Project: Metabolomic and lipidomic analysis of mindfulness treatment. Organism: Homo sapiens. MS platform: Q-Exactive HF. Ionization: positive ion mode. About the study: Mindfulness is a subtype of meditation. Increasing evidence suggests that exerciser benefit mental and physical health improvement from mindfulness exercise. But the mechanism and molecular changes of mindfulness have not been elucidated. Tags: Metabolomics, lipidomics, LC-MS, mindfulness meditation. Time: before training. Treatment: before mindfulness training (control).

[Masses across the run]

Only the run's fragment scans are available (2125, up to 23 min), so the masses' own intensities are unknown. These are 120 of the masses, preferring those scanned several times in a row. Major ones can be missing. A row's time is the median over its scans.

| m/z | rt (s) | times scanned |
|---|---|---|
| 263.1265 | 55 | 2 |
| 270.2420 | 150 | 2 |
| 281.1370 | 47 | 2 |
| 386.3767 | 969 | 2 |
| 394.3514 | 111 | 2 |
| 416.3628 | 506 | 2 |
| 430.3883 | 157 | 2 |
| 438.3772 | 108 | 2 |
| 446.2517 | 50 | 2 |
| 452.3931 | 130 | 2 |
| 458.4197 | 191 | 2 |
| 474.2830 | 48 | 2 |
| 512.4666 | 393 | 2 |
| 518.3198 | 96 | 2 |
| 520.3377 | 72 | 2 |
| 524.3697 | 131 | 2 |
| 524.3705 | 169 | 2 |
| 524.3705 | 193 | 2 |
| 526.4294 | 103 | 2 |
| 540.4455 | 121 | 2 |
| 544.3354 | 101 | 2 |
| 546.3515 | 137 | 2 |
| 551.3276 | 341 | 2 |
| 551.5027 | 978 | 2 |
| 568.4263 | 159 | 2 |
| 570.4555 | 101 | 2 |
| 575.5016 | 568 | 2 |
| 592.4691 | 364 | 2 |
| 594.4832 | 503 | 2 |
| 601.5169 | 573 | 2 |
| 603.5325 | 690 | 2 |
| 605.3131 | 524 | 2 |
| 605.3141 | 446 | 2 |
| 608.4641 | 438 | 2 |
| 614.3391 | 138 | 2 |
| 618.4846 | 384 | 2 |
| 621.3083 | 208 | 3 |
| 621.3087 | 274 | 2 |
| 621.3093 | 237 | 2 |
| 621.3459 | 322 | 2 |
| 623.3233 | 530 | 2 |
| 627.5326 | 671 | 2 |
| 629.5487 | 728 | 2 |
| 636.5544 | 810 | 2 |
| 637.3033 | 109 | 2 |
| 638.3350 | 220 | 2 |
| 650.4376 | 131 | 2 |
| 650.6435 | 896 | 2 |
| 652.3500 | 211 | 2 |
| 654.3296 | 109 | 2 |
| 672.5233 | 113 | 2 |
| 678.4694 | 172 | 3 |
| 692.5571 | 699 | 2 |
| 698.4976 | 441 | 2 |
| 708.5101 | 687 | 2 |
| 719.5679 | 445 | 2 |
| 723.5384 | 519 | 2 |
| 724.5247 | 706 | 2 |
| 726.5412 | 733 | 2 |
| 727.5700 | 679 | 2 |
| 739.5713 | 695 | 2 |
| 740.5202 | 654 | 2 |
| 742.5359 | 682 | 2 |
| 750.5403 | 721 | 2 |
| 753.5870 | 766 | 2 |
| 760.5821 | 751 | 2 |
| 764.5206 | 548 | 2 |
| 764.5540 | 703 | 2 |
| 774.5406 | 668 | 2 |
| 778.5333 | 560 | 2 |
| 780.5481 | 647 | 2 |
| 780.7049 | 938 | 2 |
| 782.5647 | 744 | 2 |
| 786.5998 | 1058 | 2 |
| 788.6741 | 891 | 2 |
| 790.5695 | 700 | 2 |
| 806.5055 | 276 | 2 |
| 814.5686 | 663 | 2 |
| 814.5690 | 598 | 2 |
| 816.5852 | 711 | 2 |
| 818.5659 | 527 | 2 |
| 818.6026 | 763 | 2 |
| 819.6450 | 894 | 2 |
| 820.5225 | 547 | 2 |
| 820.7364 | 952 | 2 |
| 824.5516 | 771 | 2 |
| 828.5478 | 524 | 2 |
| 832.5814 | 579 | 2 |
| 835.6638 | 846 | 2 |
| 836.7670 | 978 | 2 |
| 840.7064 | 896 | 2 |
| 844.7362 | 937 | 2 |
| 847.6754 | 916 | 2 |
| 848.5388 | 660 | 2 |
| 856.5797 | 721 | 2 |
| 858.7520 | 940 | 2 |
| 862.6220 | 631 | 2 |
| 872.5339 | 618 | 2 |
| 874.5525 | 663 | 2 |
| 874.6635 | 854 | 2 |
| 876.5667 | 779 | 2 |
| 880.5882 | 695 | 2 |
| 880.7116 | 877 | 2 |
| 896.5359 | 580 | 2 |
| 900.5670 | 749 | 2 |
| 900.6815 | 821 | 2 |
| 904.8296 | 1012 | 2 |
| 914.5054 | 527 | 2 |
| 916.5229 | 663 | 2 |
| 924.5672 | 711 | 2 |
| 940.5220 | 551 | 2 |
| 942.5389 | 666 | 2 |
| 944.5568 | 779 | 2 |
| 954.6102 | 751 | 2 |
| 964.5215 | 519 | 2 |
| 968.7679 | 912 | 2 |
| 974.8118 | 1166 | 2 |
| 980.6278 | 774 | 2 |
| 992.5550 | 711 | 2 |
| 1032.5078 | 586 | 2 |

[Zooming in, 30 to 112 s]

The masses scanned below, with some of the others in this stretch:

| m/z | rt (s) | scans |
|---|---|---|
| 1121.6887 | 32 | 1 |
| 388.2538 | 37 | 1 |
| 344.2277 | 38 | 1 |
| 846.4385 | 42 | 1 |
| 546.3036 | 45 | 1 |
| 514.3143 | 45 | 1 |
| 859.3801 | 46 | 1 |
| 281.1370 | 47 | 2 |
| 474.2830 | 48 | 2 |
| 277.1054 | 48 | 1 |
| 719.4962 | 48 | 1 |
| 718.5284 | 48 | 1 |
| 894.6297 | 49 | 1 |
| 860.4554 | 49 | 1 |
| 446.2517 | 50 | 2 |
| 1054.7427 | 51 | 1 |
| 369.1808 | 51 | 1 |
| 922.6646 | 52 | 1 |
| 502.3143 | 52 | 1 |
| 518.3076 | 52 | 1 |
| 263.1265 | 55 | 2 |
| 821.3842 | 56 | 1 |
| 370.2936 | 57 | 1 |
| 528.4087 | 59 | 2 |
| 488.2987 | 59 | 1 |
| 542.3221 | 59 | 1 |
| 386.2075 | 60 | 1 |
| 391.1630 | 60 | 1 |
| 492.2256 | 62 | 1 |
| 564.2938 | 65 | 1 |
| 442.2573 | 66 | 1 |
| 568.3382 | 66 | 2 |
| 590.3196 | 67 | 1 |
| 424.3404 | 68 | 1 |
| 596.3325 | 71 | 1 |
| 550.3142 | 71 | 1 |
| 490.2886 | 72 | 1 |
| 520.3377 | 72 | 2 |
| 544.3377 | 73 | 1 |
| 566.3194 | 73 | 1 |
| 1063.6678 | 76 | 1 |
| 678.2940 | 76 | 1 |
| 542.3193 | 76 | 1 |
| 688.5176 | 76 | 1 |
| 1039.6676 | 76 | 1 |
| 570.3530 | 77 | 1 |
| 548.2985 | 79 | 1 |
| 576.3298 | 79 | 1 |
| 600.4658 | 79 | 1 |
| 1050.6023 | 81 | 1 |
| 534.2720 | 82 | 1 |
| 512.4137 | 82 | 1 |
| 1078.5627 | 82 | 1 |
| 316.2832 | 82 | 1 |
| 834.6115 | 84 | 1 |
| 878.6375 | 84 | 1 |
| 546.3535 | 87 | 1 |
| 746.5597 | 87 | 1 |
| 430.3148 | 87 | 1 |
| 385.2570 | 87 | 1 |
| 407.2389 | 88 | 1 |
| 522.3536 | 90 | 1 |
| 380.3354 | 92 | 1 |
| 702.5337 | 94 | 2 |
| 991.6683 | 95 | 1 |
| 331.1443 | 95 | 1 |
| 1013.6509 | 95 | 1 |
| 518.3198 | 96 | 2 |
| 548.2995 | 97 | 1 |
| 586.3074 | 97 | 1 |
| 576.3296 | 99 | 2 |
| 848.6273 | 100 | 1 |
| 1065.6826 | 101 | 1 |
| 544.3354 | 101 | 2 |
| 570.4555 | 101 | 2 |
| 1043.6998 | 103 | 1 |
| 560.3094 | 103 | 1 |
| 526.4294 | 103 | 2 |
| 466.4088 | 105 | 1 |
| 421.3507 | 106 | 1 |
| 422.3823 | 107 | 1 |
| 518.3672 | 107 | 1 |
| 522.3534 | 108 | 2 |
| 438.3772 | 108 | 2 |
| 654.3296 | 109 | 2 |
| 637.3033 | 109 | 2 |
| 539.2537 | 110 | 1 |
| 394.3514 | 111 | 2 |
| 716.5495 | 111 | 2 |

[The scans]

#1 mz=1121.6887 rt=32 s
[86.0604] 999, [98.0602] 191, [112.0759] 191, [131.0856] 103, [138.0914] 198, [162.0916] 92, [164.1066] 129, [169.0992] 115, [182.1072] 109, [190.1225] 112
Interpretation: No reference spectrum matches. No formula scored well. Fragments with one fitting formula: 138.0914 C8H12NO+, 131.0856 C10H11+, 112.0759 C6H10NO+, 98.0602 C5H8NO+, 86.0604 C4H8NO+.

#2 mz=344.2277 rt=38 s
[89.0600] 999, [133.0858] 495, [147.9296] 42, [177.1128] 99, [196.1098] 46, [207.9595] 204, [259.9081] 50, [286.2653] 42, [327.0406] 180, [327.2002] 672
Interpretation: Tentatively heptaethylene glycol, OCCOCCOCCOCCOCCOCCOCCO (C14H30O8, [M+NH4]+). This scan alone may not settle the call. (p = 0.61).
Possible structures for C14H30O8 [M+NH4]+ (probability):
0.61 heptaethylene glycol, OCCOCCOCCOCCOCCOCCOCCO
0.39 not listed
Peak formulas, by exact mass:
m/z 177.1128 C8H17O4+
m/z 133.0858 C6H13O3+
m/z 89.0600 C4H9O2+

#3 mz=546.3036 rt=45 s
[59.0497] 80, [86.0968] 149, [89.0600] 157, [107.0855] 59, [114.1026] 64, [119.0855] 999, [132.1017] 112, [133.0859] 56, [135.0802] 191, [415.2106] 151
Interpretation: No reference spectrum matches. No formula scored well. Fragments with one fitting formula: 133.0859 C6H13O3+, 119.0855 C9H11+, 114.1026 C5H12N3+, 107.0855 C8H11+, 89.0600 C4H9O2+, 86.0968 C5H12N+, 59.0497 C3H7O+. Commonly read as 89.0600 (polyethylene glycol unit), though other structures fit.

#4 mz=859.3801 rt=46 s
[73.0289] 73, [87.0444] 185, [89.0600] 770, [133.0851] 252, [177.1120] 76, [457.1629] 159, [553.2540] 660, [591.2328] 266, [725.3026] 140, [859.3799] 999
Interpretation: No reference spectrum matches. No formula scored well. Fragments with one fitting formula: 89.0600 C4H9O2+, 87.0444 C4H7O2+, 73.0289 C3H5O2+. Commonly read as 89.0600 (polyethylene glycol unit), though other structures fit.

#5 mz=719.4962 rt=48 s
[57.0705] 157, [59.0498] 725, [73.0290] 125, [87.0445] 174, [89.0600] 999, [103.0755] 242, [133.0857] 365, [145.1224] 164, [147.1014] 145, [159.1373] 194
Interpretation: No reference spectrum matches. No formula scored well. Fragments with one fitting formula: 145.1224 C8H17O2+, 103.0755 C5H11O2+, 89.0600 C4H9O2+, 87.0445 C4H7O2+, 73.0290 C3H5O2+, 59.0498 C3H7O+, 57.0705 C4H9+. Commonly read as 89.0600 (polyethylene glycol unit), though other structures fit.

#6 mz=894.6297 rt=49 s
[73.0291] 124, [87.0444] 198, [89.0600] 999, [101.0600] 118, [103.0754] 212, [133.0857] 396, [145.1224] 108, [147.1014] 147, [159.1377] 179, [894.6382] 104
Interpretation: Tentative composition C43H92NO17+. (p = 0.57).
Peak formulas, by exact mass:
m/z 894.6382 C43H92NO17+ (precursor)
m/z 159.1377 C9H19O2+
m/z 147.1014 C7H15O3+
m/z 145.1224 C8H17O2+
m/z 133.0857 C6H13O3+
m/z 103.0754 C5H11O2+
m/z 101.0600 C5H9O2+
m/z 89.0600 C4H9O2+
m/z 87.0444 C4H7O2+
m/z 73.0291 C3H5O2+

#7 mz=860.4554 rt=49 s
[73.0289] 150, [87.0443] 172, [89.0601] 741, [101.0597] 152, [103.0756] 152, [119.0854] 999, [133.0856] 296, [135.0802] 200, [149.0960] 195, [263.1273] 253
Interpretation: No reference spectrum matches. No formula scored well. Fragments with one fitting formula: 149.0960 C10H13O+, 119.0854 C9H11+, 103.0756 C5H11O2+, 101.0597 C5H9O2+, 89.0601 C4H9O2+, 87.0443 C4H7O2+, 73.0289 C3H5O2+. Commonly read as 89.0601 (polyethylene glycol unit), though other structures fit.

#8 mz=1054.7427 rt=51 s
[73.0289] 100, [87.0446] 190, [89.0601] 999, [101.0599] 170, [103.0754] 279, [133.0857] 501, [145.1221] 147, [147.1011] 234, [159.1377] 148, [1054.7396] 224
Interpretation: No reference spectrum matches. No formula scored well. Fragments with one fitting formula: 103.0754 C5H11O2+, 101.0599 C5H9O2+, 89.0601 C4H9O2+, 87.0446 C4H7O2+, 73.0289 C3H5O2+. Commonly read as 89.0601 (polyethylene glycol unit), though other structures fit.

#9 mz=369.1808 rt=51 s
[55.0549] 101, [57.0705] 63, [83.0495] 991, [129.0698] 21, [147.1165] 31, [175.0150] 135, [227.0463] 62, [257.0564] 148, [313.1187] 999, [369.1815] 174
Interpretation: Tentative composition C21H25N2O4+. (p = 0.73).
Peak formulas, by exact mass:
m/z 369.1815 C21H25N2O4+ (precursor)
m/z 313.1187 C17H17N2O4+ (C4H8 lost)
m/z 257.0564 C13H9N2O4+
m/z 227.0463 C12H7N2O3+
m/z 83.0495 C5H7O+
m/z 57.0705 C4H9+
m/z 55.0549 C4H7+

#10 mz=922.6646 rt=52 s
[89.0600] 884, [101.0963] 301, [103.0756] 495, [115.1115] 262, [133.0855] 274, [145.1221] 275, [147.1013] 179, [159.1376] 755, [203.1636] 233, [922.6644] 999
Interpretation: Tentative composition C45H96NO17+. (p = 0.58).
Peak formulas, by exact mass:
m/z 922.6644 C45H96NO17+ (precursor)
m/z 203.1636 C11H23O3+
m/z 159.1376 C9H19O2+
m/z 147.1013 C7H15O3+
m/z 145.1221 C8H17O2+
m/z 133.0855 C6H13O3+
m/z 115.1115 C7H15O+
m/z 103.0756 C5H11O2+
m/z 101.0963 C6H13O+
m/z 89.0600 C4H9O2+

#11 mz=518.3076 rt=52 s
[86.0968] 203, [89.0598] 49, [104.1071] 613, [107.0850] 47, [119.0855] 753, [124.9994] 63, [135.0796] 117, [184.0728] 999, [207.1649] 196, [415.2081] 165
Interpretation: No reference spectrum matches. Tentative formulas, best first: C27H45NNaO7+, score 0.42. Fragments with one fitting formula: 119.0855 C9H11+, 104.1071 C5H14NO+, 86.0968 C5H12N+. Commonly read as 104.1071 (choline), though other structures fit.

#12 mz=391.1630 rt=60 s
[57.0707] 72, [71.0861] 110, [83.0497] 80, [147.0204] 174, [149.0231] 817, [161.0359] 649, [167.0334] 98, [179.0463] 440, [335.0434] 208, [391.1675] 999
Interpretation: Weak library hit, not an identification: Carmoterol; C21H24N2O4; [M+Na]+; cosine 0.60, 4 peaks. No formula scored well. Fragments with one fitting formula: 83.0497 C5H7O+, 71.0861 C5H11+.

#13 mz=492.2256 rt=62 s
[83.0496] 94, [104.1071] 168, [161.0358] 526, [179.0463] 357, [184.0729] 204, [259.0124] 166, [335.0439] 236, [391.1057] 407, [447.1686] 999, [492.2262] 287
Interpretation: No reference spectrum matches. No formula scored well. Precursor loses C2H7N to 447.1686. Fragments with one fitting formula: 104.1071 C5H14NO+, 83.0496 C5H7O+. Commonly read as 104.1071 (choline), though other structures fit.

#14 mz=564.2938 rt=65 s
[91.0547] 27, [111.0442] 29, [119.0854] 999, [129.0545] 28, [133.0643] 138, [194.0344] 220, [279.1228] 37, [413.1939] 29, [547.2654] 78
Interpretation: Tentative composition C33H42NO7+. (p = 0.60).
Peak formulas, by exact mass:
m/z 133.0643 C9H9O+
m/z 119.0854 C9H11+

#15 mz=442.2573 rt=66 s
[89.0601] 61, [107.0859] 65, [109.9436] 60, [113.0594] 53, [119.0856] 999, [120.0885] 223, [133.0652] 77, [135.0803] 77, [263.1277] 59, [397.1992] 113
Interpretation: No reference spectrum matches. Tentative formulas, best first: C26H36NO5+, score 0.65. Under C26H36NO5+: assigned ions: 263.1277 C15H19O4+, 135.0803 C9H11O+, 133.0652 C9H9O+, 119.0856 C9H11+, 113.0594 C6H9O2+, 107.0859 C8H11+.

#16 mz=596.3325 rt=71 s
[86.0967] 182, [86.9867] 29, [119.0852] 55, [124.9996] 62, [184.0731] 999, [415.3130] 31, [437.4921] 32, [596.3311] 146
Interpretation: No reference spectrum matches. Tentative formulas, best first: C31H51NO8P+, score 0.46. Fragments with one fitting formula: 119.0852 C9H11+, 86.0967 C5H12N+.

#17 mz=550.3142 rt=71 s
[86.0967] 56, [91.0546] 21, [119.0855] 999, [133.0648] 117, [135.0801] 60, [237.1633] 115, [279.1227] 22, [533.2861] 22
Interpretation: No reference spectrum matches. Tentative formulas, best first: C33H44NO6+, score 0.77. Under C33H44NO6+: assigned product ions: 237.1633 C18H21+, 135.0801 C9H11O+, 133.0648 C9H9O+, 119.0855 C9H11+, 86.0967 C5H12N+.

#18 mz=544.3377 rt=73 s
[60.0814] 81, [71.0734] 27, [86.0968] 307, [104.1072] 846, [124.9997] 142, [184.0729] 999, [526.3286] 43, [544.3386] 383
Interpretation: lysophosphatidylcholine; LPC 20:4; C28H50NO7P; [M+H]+.
Peak formulas, by exact mass:
m/z 544.3386 C28H51NO7P+ (precursor)
m/z 526.3286 C28H49NO6P+ (H2O lost)
m/z 184.0729 C5H15NO4P+
m/z 124.9997 C2H6O4P+
m/z 104.1072 C5H14NO+
m/z 86.0968 C5H12N+
m/z 60.0814 C3H10N+

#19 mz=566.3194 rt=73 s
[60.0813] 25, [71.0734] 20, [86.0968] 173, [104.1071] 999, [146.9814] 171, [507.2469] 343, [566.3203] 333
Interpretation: Appears at about the same time as scan 18, and together they fit one molecule, C28H50NO7P, as [M+H]+ there and [M+Na]+ here. A weak lead: LPC 20:4, C28H50NO7P, [M+Na]+. (p = 0.54).
Peak formulas, by exact mass:
m/z 566.3203 C28H50NNaO7P+ (precursor)
m/z 507.2469 C25H41NaO7P+ (C3H9N lost)
m/z 146.9814 C2H5NaO4P+
m/z 104.1071 C5H14NO+
m/z 86.0968 C5H12N+

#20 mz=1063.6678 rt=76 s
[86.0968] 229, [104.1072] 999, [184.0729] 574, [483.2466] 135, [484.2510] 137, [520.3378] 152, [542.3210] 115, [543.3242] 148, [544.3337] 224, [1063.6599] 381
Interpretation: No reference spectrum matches. No formula scored well. Fragments with one fitting formula: 104.1072 C5H14NO+, 86.0968 C5H12N+. Commonly read as 104.1072 (choline), though other structures fit.

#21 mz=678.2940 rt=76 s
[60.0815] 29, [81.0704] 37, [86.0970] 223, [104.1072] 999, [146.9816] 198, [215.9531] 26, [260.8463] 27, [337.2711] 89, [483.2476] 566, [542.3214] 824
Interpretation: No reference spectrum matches. No formula scored well. Fragments with one fitting formula: 104.1072 C5H14NO+, 86.0970 C5H12N+. Commonly read as 104.1072 (choline), 86.0970 (leucine or isoleucine immonium), though other structures fit.

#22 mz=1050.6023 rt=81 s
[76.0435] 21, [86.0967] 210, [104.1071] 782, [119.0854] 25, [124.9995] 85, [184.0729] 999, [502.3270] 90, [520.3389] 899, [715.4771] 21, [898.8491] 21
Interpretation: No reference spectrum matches. No formula scored well. Fragments with one fitting formula: 104.1071 C5H14NO+, 86.0967 C5H12N+. Commonly read as 104.1071 (choline), though other structures fit.

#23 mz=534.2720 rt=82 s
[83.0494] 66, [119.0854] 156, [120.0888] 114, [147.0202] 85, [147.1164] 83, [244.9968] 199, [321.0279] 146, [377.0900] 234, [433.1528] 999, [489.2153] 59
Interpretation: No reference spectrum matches. No formula scored well. Fragments with one fitting formula: 147.1164 C11H15+, 119.0854 C9H11+, 83.0494 C5H7O+.

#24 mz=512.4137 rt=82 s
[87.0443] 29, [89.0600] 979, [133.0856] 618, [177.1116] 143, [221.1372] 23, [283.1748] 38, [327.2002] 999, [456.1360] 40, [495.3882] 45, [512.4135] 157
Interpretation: Ion C26H58NO8+, likely [M+NH4]+ of C26H54O8; structure open. (p = 0.95). Likely class: Organooxygen compounds.
Possible structures for C26H54O8 [M+NH4]+ (probability):
0.18 Dodecylheptaglycol, CCCCCCCCCCCCOCCOCCOCCOCCOCCOCCOCCO
0.07 CCCCCCCCCCC(C)OCCOCCOCCOCCOCCOCCOCCO (in silico)
0.06 CCCCCCCC(CCCC)OCCOCCOCCOCCOCCOCCOCCO
0.69 not listed
Peak formulas, by exact mass:
m/z 512.4135 C26H58NO8+ (precursor)
m/z 495.3882 C26H55O8+ (NH3 lost)
m/z 177.1116 C8H17O4+
m/z 133.0856 C6H13O3+
m/z 89.0600 C4H9O2+

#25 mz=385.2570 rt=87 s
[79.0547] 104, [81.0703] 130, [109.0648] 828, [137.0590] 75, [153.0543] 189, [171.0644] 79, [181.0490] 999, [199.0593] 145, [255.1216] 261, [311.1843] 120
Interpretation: Ion C21H37O6+, likely [M+H]+ of C21H36O6; structure open. (p = 0.96).
Possible structures for C21H36O6 [M+H]+ (probability):
0.22 tributyl cyclohexane-1,2,3-tricarboxylate, CCCCOC(=O)C1CCCC(C(=O)OCCCC)C1C(=O)OCCCC
0.15 tributyl cyclohexane-1,2,4-tricarboxylate, CCCCOC(=O)C1CCC(C(=O)OCCCC)C(C(=O)OCCCC)C1
0.09 tris(2-methylpropyl) cyclohexane-1,2,3-tricarboxylate, CC(C)COC(=O)C1CCCC(C(=O)OCC(C)C)C1C(=O)OCC(C)C
0.06 tributyl cyclohexane-1,3,5-tricarboxylate, CCCCOC(=O)C1CC(C(=O)OCCCC)CC(C(=O)OCCCC)C1
0.06 tris(2-methylpropyl) cyclohexane-1,2,4-tricarboxylate, CC(C)COC(=O)C1CCC(C(=O)OCC(C)C)C(C(=O)OCC(C)C)C1
0.42 not listed
Peak formulas, by exact mass:
m/z 181.0490 C9H9O4+
m/z 153.0543 C8H9O3+
m/z 137.0590 C8H9O2+
m/z 109.0648 C7H9O+
m/z 81.0703 C6H9+
m/z 79.0547 C6H7+

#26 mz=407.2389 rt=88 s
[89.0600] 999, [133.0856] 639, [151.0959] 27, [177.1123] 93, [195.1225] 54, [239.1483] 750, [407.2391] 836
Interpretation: Comes out with scan 25, and together they fit one molecule, C21H36O6, as [M+H]+ there and [M+Na]+ here. The ion is then C21H36NaO6+.
Peak formulas, by exact mass:
m/z 407.2391 C21H36NaO6+ (precursor)
m/z 239.1483 C10H23O6+
m/z 195.1225 C8H19O5+

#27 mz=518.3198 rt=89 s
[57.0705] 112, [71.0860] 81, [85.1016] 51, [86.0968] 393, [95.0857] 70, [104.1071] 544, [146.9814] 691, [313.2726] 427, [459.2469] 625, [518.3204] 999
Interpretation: LPC 16:0, C24H50NO7P, [M+Na]+ (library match). Compound class: lysophosphatidylcholine.
Peak formulas, by exact mass:
m/z 518.3204 C24H50NNaO7P+ (precursor)
m/z 146.9814 C2H5NaO4P+
m/z 104.1071 C5H14NO+
m/z 95.0857 C7H11+
m/z 86.0968 C5H12N+
m/z 85.1016 C6H13+
m/z 71.0860 C5H11+
m/z 57.0705 C4H9+

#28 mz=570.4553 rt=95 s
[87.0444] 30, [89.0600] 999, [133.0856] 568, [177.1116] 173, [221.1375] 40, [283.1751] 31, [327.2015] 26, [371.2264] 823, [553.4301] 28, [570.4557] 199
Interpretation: Ion C29H64NO9+, likely [M+NH4]+ of C29H60O9; structure open. (p = 0.95). Likely class: Organooxygen compounds.
Possible structures for C29H60O9 [M+NH4]+ (probability):
0.26 CCCCCCCCCCCC(C)OCCOCCOCCOCCOCCOCCOCCOCCO
0.14 CCCCCCCCCCCCCOCCOCCOCCOCCOCCOCCOCCOCCO
0.04 CCCCCCCCCCC(CC)OCCOCCOCCOCCOCCOCCOCCOCCO (in silico)
0.03 CCCCCCC(CCCCCC)OCCOCCOCCOCCOCCOCCOCCOCCO (in silico)
0.53 not listed
Peak formulas, by exact mass:
m/z 570.4557 C29H64NO9+ (precursor)
m/z 177.1116 C8H17O4+
m/z 133.0856 C6H13O3+
m/z 89.0600 C4H9O2+

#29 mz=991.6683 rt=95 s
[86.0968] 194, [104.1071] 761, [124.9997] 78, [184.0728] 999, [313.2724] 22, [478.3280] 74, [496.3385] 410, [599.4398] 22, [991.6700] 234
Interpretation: Comes out with scan 27, and the two masses fit one molecule, C24H50NO7P, as [M+Na]+ there and [2M+H]+ here. So this ion is probably C48H101N2O14P2+.
Peak formulas, by exact mass:
m/z 991.6700 C48H101N2O14P2+ (precursor)
m/z 478.3280 C24H49NO6P+
m/z 184.0728 C5H15NO4P+
m/z 124.9997 C2H6O4P+
m/z 104.1071 C5H14NO+
m/z 86.0968 C5H12N+

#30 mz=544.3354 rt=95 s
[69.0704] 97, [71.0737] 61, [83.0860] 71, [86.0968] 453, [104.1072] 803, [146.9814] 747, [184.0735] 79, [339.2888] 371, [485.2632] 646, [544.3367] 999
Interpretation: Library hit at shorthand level: LPC 18:1 | C26H52NO7P | [M+Na]+. Belongs to lysophosphatidylcholine.
Peak formulas, by exact mass:
m/z 544.3367 C26H52NNaO7P+ (precursor)
m/z 485.2632 C23H43NaO7P+ (C3H9N lost)
m/z 146.9814 C2H5NaO4P+
m/z 104.1072 C5H14NO+
m/z 86.0968 C5H12N+
m/z 83.0860 C6H11+

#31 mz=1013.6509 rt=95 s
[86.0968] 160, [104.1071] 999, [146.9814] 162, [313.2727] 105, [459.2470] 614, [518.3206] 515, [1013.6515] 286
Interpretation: Appears at about the same time as scan 27, and the two masses fit one molecule, C24H50NO7P, as [M+Na]+ there and [2M+Na]+ here. That would make the ion C48H100N2NaO14P2+.
Peak formulas, by exact mass:
m/z 1013.6515 C48H100N2NaO14P2+ (precursor)
m/z 146.9814 C2H5NaO4P+
m/z 104.1071 C5H14NO+
m/z 86.0968 C5H12N+

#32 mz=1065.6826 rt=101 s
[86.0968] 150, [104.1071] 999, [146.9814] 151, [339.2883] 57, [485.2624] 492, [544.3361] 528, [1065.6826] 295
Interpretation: Elutes with scan 30, and together they fit one molecule, C26H52NO7P, as [M+Na]+ there and [2M+Na]+ here. So this ion is probably C52H104N2NaO14P2+.
Peak formulas, by exact mass:
m/z 1065.6826 C52H104N2NaO14P2+ (precursor)
m/z 339.2883 C19H40NaO3+
m/z 146.9814 C2H5NaO4P+
m/z 104.1071 C5H14NO+
m/z 86.0968 C5H12N+

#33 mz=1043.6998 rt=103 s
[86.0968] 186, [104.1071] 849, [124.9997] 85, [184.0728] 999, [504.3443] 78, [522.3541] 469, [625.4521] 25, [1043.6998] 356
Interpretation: Appears at about the same time as scan 30, and the two masses fit one molecule, C26H52NO7P, as [M+Na]+ there and [2M+H]+ here. So this ion is probably C52H105N2O14P2+.
Peak formulas, by exact mass:
m/z 1043.6998 C52H105N2O14P2+ (precursor)
m/z 504.3443 C26H51NO6P+
m/z 184.0728 C5H15NO4P+
m/z 124.9997 C2H6O4P+
m/z 104.1071 C5H14NO+
m/z 86.0968 C5H12N+

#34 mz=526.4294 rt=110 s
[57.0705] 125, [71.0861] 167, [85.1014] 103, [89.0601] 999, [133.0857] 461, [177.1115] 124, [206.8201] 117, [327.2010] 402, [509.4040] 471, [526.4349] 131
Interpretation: Ion C27H60NO8+, likely [M+NH4]+ of C27H56O8; structure open. (p = 0.94). Likely class: Organooxygen compounds.
Possible structures for C27H56O8 [M+NH4]+ (probability):
0.19 CCCCCCCCCCCCCOCCOCCOCCOCCOCCOCCOCCO
0.10 CCCCCCCCCCCC(C)OCCOCCOCCOCCOCCOCCOCCO (in silico)
0.71 not listed
Peak formulas, by exact mass:
m/z 526.4349 C27H60NO8+ (precursor)
m/z 509.4040 C27H57O8+ (NH3 lost)
m/z 327.2010 C14H31O8+
m/z 85.1014 C6H13+
m/z 71.0861 C5H11+
m/z 57.0705 C4H9+

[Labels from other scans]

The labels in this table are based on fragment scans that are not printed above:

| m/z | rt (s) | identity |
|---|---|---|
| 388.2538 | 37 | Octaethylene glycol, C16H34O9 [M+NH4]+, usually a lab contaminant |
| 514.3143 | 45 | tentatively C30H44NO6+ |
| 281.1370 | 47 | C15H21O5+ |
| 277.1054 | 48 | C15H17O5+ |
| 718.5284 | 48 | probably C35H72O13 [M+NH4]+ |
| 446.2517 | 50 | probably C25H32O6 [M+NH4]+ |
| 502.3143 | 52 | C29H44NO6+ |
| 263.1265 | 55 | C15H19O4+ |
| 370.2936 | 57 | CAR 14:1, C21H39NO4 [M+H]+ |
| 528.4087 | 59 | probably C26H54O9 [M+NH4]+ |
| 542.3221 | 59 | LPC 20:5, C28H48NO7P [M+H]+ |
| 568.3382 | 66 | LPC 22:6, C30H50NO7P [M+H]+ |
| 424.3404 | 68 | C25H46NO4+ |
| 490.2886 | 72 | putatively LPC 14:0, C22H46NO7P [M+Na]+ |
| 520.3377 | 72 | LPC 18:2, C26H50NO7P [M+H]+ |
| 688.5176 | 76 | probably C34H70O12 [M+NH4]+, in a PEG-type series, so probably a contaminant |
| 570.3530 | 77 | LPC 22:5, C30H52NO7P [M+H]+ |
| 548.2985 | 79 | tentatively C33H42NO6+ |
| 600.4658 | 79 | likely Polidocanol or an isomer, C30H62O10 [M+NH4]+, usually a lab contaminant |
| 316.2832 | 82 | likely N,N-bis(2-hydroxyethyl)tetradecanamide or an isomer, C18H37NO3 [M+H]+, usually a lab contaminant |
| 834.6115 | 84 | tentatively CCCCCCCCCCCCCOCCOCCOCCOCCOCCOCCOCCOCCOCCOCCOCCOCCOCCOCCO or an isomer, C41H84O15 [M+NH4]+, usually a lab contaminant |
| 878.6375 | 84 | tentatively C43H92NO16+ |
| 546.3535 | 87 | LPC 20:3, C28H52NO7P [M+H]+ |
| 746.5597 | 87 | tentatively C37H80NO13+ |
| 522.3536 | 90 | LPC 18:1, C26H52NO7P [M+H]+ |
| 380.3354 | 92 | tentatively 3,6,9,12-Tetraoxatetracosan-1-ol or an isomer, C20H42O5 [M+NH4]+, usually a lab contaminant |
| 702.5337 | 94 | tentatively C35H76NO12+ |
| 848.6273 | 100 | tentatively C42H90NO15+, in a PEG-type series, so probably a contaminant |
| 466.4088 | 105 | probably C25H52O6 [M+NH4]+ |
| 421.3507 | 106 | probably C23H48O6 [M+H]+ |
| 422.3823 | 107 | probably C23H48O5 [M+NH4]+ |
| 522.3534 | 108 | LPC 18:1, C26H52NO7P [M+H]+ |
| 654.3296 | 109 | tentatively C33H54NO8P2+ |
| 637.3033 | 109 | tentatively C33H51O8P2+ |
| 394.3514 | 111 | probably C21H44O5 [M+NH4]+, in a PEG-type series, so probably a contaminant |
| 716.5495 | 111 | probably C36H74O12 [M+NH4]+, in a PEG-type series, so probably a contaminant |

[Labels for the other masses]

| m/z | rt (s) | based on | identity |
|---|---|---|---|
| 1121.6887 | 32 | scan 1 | unlabelled |
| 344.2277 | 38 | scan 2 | tentatively heptaethylene glycol, C14H30O8 [M+NH4]+, usually a lab contaminant |
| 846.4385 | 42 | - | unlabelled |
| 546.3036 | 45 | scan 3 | unlabelled |
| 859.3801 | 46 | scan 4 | unlabelled |
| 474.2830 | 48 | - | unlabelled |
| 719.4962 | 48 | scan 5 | unlabelled |
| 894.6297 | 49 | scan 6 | tentatively C43H92NO17+ |
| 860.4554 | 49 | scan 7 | unlabelled |
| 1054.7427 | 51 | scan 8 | unlabelled |
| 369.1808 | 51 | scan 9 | tentatively C21H25N2O4+ |
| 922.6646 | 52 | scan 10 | tentatively C45H96NO17+ |
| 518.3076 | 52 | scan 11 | unlabelled |
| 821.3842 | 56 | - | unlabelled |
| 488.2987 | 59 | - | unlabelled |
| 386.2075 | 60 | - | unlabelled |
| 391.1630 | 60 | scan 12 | unlabelled |
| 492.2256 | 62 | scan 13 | unlabelled |
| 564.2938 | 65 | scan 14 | tentatively C33H42NO7+ |
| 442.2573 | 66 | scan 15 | unlabelled |
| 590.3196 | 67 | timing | probably [M+Na]+ of the molecule that gives 568.3382 (LPC 22:6) |
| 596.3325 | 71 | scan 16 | unlabelled |
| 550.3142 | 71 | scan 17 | unlabelled |
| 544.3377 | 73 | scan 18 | LPC 20:4, C28H50NO7P [M+H]+ |
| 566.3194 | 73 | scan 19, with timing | probably [M+Na]+ of the molecule that gives 544.3377 (LPC 20:4) |
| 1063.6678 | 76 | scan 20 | unlabelled |
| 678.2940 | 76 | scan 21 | unlabelled |
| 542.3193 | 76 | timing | probably [M+Na]+ of the molecule that gives 520.3377 (LPC 18:2) |
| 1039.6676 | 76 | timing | probably [2M+H]+ of the molecule that gives 520.3377 (LPC 18:2) |
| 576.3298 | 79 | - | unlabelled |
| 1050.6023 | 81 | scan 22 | unlabelled |
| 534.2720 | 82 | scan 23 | unlabelled |
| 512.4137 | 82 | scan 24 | probably C26H54O8 [M+NH4]+, in a PEG-type series, so probably a contaminant |
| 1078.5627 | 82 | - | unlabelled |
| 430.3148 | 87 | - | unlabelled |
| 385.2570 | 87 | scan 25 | probably C21H36O6 [M+H]+ |
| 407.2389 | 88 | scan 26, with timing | probably [M+Na]+ of the molecule that gives 385.2570 (C21H36O6) |
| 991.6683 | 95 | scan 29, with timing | probably [2M+H]+ of the molecule that gives 518.3198 (putatively LPC 16:0) |
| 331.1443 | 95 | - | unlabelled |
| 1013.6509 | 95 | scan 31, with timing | probably [2M+Na]+ of the molecule that gives 518.3198 (putatively LPC 16:0) |
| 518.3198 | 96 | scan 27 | putatively LPC 16:0, C24H50NO7P [M+Na]+ |
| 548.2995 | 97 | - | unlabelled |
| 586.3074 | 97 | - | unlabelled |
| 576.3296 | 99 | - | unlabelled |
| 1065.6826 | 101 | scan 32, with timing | probably [2M+Na]+ of the molecule that gives 544.3354 (putatively LPC 18:1) |
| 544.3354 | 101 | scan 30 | putatively LPC 18:1, C26H52NO7P [M+Na]+ |
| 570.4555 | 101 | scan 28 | probably C29H60O9 [M+NH4]+, in a PEG-type series, so probably a contaminant |
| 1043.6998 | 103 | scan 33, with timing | probably [2M+H]+ of the molecule that gives 544.3354 (putatively LPC 18:1) |
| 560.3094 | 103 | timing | probably [M+K]+ of the molecule that gives 544.3354 (putatively LPC 18:1) |
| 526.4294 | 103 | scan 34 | probably C27H56O8 [M+NH4]+, in a PEG-type series, so probably a contaminant |
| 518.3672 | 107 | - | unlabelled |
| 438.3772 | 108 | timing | probably [M+NH4]+ of the molecule that gives 421.3507 (C23H48O6) |
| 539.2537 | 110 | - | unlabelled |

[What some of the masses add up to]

- At 66 s, 2 masses probably come from one molecule, LPC 22:6 (C30H50NO7P): 568.3382 [M+H]+ and 590.3196 [M+Na]+.
- At 72 s, 3 masses probably come from one molecule, LPC 18:2 (C26H50NO7P): 520.3377 [M+H]+, 542.3193 [M+Na]+ and 1039.6676 [2M+H]+.
- At 73 s, 2 masses probably come from one molecule, LPC 20:4 (C28H50NO7P): 544.3377 [M+H]+ and 566.3194 [M+Na]+.
- At 87 s, 2 masses probably come from one molecule, C21H36O6: 385.2570 [M+H]+ and 407.2389 [M+Na]+.
- At 96 s, 3 masses probably come from one molecule, putatively LPC 16:0 (C24H50NO7P): 518.3198 [M+Na]+, 991.6683 [2M+H]+ and 1013.6509 [2M+Na]+.
- At 101 s, 4 masses probably come from one molecule, putatively LPC 18:1 (C26H52NO7P): 544.3354 [M+Na]+, 560.3094 [M+K]+, 1043.6998 [2M+H]+ and 1065.6826 [2M+Na]+.
- At 106 s, 2 masses probably come from one molecule, C23H48O6: 421.3507 [M+H]+ and 438.3772 [M+NH4]+.